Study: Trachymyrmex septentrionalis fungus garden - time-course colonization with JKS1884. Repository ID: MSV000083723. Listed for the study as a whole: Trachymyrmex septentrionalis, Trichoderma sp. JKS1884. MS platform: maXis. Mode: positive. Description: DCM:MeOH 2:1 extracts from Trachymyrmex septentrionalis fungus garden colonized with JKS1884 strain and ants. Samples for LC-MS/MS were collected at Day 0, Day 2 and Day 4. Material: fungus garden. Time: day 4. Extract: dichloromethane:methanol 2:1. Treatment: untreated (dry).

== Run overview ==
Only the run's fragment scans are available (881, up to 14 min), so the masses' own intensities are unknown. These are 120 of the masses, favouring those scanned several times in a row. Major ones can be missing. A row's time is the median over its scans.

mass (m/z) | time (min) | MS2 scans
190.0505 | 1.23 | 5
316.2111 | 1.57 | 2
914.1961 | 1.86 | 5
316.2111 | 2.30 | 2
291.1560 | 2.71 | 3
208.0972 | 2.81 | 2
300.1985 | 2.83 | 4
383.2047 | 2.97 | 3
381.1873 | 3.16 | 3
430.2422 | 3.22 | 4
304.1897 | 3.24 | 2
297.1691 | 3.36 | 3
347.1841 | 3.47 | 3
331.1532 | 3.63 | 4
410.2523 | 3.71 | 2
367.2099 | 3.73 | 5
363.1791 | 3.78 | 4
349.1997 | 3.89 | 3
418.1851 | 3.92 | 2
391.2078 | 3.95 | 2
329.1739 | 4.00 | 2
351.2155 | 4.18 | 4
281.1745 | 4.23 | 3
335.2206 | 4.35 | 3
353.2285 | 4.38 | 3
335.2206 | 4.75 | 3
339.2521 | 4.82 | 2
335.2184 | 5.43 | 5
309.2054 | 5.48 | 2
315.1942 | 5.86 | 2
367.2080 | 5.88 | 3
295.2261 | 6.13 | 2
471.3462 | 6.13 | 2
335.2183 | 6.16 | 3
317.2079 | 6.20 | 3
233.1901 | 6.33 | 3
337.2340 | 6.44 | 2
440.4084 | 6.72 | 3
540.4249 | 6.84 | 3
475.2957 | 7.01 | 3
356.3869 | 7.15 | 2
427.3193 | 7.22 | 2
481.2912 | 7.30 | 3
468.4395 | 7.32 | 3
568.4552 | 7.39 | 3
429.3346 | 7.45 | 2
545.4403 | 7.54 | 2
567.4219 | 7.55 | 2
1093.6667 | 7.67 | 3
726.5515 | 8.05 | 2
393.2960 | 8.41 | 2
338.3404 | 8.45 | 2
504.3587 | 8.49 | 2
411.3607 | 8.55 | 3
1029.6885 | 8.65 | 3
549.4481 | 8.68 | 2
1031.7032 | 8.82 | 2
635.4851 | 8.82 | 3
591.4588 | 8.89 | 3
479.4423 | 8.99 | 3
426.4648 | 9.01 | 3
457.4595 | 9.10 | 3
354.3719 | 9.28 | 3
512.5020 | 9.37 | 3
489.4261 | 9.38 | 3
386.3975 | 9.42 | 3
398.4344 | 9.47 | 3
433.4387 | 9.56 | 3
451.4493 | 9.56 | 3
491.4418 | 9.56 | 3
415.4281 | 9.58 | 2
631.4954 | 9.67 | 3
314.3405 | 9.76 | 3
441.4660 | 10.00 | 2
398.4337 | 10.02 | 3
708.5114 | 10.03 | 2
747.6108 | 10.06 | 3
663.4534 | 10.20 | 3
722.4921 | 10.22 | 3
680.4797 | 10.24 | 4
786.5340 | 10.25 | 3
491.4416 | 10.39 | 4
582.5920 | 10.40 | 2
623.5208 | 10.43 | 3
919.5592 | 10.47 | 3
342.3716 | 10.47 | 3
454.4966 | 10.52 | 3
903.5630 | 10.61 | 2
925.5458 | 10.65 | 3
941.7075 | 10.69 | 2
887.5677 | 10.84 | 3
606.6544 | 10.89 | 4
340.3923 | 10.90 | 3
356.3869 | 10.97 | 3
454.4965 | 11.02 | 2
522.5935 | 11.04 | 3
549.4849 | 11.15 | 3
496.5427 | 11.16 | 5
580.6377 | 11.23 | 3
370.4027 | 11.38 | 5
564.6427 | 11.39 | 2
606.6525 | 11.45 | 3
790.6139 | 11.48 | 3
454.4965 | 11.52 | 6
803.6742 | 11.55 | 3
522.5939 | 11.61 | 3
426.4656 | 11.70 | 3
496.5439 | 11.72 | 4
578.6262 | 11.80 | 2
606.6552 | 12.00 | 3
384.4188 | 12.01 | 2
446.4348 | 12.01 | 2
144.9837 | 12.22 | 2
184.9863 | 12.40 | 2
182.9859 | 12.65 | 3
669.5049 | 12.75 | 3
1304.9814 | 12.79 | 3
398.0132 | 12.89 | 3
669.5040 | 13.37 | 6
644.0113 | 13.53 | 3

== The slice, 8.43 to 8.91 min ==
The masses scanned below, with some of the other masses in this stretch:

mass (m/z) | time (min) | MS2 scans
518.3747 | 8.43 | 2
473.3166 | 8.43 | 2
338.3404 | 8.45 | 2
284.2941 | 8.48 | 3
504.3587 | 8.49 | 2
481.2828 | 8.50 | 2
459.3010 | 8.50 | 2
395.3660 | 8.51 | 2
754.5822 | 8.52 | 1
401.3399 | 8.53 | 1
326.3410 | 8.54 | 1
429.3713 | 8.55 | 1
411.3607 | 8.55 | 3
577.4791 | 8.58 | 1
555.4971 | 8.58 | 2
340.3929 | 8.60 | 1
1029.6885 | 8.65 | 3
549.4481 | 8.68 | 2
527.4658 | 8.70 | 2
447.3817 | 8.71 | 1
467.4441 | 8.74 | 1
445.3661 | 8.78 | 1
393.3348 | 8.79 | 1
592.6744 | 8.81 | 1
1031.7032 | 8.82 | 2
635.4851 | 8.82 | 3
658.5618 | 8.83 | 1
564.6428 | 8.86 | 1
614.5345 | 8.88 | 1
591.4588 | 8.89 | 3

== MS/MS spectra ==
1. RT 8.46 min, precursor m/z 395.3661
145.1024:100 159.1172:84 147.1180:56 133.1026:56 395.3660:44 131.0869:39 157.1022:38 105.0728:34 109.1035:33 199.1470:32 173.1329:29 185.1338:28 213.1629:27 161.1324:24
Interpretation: Fragment formulas: 159.1172 C12H15+, 145.1024 C11H13+. Ion formula probably C29H47+.
Possible structures (probability): Ikshusterol, CCC(CCC(C)C1CCC2C3C(O)C=C4CC(O)CCC4(C)C3CCC12C)C(C)C as [M+H-2H2O]+ (19%) | Stigmast-4-ene-3,6-diol, CCC(CCC(C)C1CCC2C3CC(O)C4=CC(O)CCC4(C)C3CCC12C)C(C)C as [M+H-2H2O]+ (4%) | CCC(CCC(C)C1CCC2C3C=CC4=CC=CCC4(C)C3CCC12C)C(C)C as [M+H]+ (4%) | other (73%)

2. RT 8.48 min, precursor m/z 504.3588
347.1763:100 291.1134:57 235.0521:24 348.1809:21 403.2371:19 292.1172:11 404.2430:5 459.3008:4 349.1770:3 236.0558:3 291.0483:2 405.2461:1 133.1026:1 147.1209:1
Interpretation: Ion formula probably C30H51NO3P+. A better scan would help confirm this.

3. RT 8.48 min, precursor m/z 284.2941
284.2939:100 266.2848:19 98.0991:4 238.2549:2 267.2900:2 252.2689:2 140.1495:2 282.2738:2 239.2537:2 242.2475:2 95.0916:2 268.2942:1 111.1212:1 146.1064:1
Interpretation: Losses from the precursor: H2O to 266.2848, CH4O to 252.2689, C2H6O to 238.2549. Candidate ion formulas, none certain: C18H38NO+, score 0.92. If right, neutral C18H37NO, [M+H]+. Under C18H38NO+: peaks explained: 266.2848 C18H36N+, 252.2689 C17H34N+, 242.2475 C15H32NO+, 238.2549 C16H32N+. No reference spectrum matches.

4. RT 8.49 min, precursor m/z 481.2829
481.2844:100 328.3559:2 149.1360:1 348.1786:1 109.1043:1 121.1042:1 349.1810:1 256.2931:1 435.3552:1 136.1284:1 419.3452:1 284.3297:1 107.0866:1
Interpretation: Ion formula C28H43NaO3P+; adduct and structure open. This ion alone may not settle the call.

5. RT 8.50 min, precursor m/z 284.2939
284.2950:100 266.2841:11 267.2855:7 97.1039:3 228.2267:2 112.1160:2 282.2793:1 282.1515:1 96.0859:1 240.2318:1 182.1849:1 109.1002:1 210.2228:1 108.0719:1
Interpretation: Losses from the precursor: H2O to 266.2841. Assigned product ions: 266.2841 C18H36N+, 240.2318 C15H30NO+. Ion formula C18H38NO+; adduct and structure open.

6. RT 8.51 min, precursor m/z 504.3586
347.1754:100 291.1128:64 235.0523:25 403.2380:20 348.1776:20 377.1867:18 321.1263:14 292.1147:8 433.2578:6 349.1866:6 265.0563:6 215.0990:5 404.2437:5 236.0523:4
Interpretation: Ion formula probably C30H51NO3P+. A better scan would help confirm this.

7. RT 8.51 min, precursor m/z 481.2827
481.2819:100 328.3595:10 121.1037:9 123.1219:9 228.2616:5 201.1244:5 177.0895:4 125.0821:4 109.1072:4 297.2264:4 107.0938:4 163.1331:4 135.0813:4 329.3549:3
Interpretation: Low-mass fragments fit 163.1331 C8H19O3+. Formula: undetermined. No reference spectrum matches.

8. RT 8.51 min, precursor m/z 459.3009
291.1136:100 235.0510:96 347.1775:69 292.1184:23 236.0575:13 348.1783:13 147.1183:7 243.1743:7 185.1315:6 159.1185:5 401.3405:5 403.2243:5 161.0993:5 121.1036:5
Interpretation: Low-mass fragments fit 159.1185 C12H15+, 147.1183 C11H15+. Formula: undetermined. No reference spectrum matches.

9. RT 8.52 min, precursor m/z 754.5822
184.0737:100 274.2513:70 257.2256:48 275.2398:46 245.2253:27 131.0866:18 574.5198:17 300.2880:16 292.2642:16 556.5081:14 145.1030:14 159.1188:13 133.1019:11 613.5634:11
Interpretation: Low-mass fragments fit 145.1030 C11H13+, 133.1019 C10H13+, 131.0866 C10H11+. Formula: undetermined. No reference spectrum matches.

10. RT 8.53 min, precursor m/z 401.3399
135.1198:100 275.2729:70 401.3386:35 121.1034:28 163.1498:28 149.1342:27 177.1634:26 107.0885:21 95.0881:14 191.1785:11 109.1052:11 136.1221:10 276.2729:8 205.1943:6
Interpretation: Low-mass fragments fit 163.1498 C12H19+, 149.1342 C11H17+. Formula: undetermined. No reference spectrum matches.

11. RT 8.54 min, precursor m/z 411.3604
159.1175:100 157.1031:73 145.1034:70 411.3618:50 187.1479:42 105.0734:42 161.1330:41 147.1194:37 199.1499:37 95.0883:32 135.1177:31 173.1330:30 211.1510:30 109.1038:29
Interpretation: Ion formula C29H47O+; adduct and structure open. A better scan would help confirm this.

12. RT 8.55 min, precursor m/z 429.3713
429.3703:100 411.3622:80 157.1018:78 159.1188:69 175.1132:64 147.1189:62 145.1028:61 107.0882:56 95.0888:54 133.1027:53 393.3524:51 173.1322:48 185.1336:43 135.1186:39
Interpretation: Losses from the precursor: H2O to 411.3622, 2 H2O to 393.3524. Low-mass fragments fit 157.1018 C12H13+, 145.1028 C11H13+, 135.1186 C10H15+, 133.1027 C10H13+. Formula: undetermined. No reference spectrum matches.

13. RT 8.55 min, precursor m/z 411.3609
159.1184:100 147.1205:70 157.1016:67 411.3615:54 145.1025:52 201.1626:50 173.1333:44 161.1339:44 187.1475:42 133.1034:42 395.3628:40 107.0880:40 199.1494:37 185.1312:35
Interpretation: Ion formula C29H47O+; adduct and structure open. A better scan would help confirm this.

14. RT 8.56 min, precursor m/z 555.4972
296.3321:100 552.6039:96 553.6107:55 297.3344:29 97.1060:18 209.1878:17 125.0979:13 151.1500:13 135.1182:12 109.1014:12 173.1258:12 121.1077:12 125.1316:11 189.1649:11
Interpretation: Low-mass fragments fit 135.1182 C10H15+, 109.1014 C8H13+. Formula: undetermined. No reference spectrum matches.

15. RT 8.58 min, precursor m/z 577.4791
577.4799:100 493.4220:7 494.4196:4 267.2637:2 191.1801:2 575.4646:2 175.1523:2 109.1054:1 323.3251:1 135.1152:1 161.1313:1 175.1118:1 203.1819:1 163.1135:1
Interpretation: Low-mass fragments fit 163.1135 C11H15O+. Formula: undetermined. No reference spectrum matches.

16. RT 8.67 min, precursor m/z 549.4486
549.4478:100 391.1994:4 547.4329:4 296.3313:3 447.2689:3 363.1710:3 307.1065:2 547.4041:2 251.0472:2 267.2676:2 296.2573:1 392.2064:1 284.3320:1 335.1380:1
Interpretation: Ion formula C32H62NaO5+; adduct and structure open. This ion alone may not settle the call.

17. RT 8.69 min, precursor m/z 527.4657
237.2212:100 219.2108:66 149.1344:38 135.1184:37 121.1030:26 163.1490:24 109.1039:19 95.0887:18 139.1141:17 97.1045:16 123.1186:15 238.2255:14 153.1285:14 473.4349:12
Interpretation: Fragments: 237.2212 C16H29O+, 219.2108 C16H27+, 163.1490 C12H19+, 135.1184 C10H15+. Ion C32H63O5+, likely [M+H]+ of C32H62O5; structure open.
Possible structures for C32H62O5 [M+H]+ (probability): 16-(16-hydroxyhexadecanoyloxy)hexadecanoic acid, O=C(O)CCCCCCCCCCCCCCCOC(=O)CCCCCCCCCCCCCCCO (44%) | other (56%)

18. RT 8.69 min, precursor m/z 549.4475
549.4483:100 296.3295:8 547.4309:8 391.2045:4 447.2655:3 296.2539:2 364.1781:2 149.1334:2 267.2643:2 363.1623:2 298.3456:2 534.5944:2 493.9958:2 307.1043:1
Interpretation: Elutes with scan 17, and the two masses fit one molecule, C32H62O5, as [M+H]+ there and [M+Na]+ here. So this ion is probably C32H62NaO5+.

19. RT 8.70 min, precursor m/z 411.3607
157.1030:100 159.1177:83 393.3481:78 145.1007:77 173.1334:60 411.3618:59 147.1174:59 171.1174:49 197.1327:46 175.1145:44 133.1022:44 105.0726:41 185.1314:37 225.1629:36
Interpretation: Assigned ions: 197.1327 C15H17+, 173.1334 C13H17+, 171.1174 C13H15+, 159.1177 C12H15+, 157.1030 C12H13+, 147.1174 C11H15+. Ion formula C29H47O+; adduct and structure open.

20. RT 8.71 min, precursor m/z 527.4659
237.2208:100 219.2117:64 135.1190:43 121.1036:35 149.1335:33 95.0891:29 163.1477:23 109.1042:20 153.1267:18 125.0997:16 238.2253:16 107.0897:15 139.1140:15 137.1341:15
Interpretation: Ion formula C32H63O5+; adduct and structure open. A better scan would help confirm this.

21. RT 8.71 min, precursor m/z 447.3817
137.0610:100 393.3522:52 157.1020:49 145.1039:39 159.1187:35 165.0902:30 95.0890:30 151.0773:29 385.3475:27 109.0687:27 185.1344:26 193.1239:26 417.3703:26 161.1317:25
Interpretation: Losses from the precursor: 3 H2O to 393.3522. Peaks explained: 393.3522 C29H45+, 385.3475 C27H45O+, 185.1344 C14H17+, 159.1187 C12H15+, 157.1020 C12H13+, 137.0610 C8H9O2+. Ion formula probably C29H51O3+. Likely class: Steroids and steroid derivatives.
Possible structures for C29H50O3 [M+H]+ (probability): 3,7,16-Trihydroxystigmast-5-ene, CCC(CCC(C)C1C(O)CC2C3C(O)C=C4CC(O)CCC4(C)C3CCC21C)C(C)C (14%) | CCC(CCC(C)(O)C1CCC2C3C(O)C=C4CC(O)CCC4(C)C3CCC21C)C(C)C (12%) | other (74%)

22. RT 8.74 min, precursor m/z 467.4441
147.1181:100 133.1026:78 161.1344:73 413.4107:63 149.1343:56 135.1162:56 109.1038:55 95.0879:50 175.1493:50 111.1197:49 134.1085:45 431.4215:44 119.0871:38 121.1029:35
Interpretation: Peaks explained: 161.1344 C12H17+, 149.1343 C11H17+, 147.1181 C11H15+, 133.1026 C10H13+. Ion C30H59O3+, likely [M+H]+ of C30H58O3; structure open.

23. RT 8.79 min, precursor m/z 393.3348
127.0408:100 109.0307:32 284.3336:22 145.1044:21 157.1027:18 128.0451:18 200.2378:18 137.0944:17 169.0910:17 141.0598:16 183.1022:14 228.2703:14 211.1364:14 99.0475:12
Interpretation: Low-mass fragments fit 157.1027 C12H13+. Formula: undetermined. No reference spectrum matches.

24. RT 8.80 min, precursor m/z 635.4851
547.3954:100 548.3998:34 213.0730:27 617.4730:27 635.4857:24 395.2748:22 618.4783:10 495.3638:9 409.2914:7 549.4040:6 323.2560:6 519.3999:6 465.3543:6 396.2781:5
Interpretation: Candidate ion formulas, none certain: C33H67N2O9+, score 0.27. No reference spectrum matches.

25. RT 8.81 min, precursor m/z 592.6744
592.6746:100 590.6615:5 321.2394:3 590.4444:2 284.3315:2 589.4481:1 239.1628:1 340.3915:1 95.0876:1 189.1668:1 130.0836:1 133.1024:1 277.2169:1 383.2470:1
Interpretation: Ion formula probably C41H86N+.

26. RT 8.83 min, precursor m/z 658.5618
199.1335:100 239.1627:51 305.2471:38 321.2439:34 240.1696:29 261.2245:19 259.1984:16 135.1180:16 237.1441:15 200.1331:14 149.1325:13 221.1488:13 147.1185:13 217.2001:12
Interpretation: Low-mass fragments fit 149.1325 C11H17+, 147.1185 C11H15+, 135.1180 C10H15+. Formula: undetermined. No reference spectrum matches.

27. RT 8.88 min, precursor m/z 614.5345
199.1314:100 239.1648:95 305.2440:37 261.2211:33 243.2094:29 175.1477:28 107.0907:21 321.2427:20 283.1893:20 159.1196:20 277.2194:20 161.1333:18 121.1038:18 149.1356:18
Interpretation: Low-mass fragments fit 161.1333 C12H17+. Formula: undetermined. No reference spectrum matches.

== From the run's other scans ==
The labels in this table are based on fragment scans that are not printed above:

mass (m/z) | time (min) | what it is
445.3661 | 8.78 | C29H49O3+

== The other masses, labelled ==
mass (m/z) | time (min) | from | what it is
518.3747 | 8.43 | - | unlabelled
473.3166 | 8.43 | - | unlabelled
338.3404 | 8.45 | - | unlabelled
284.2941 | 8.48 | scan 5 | probably C18H38NO+
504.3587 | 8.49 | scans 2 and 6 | tentatively C30H51NO3P+
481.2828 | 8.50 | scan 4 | probably C28H43NaO3P+
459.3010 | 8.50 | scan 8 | unlabelled
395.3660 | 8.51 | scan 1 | tentatively C29H47+
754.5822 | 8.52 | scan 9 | unlabelled
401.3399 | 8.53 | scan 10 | unlabelled
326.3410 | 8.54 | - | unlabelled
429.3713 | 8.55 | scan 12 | unlabelled
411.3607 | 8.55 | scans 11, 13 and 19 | probably C29H47O+
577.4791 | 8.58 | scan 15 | unlabelled
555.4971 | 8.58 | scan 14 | unlabelled
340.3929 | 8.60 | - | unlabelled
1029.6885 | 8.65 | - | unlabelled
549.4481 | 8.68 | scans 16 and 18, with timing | probably [M+Na]+ of the molecule that gives 527.4658 (C32H62O5)
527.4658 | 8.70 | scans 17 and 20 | probably C32H62O5 [M+H]+
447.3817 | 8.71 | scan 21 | tentatively C29H51O3+
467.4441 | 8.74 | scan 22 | probably C30H58O3 [M+H]+
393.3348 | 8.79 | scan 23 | unlabelled
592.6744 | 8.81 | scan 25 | tentatively C41H86N+
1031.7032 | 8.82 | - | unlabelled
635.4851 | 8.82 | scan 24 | unlabelled
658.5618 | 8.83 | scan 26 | unlabelled
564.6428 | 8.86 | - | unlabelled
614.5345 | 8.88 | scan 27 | unlabelled
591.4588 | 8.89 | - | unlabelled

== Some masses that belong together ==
- At 8.70 min, 2 masses probably come from one molecule, C32H62O5: 527.4658 [M+H]+ and 549.4481 [M+Na]+.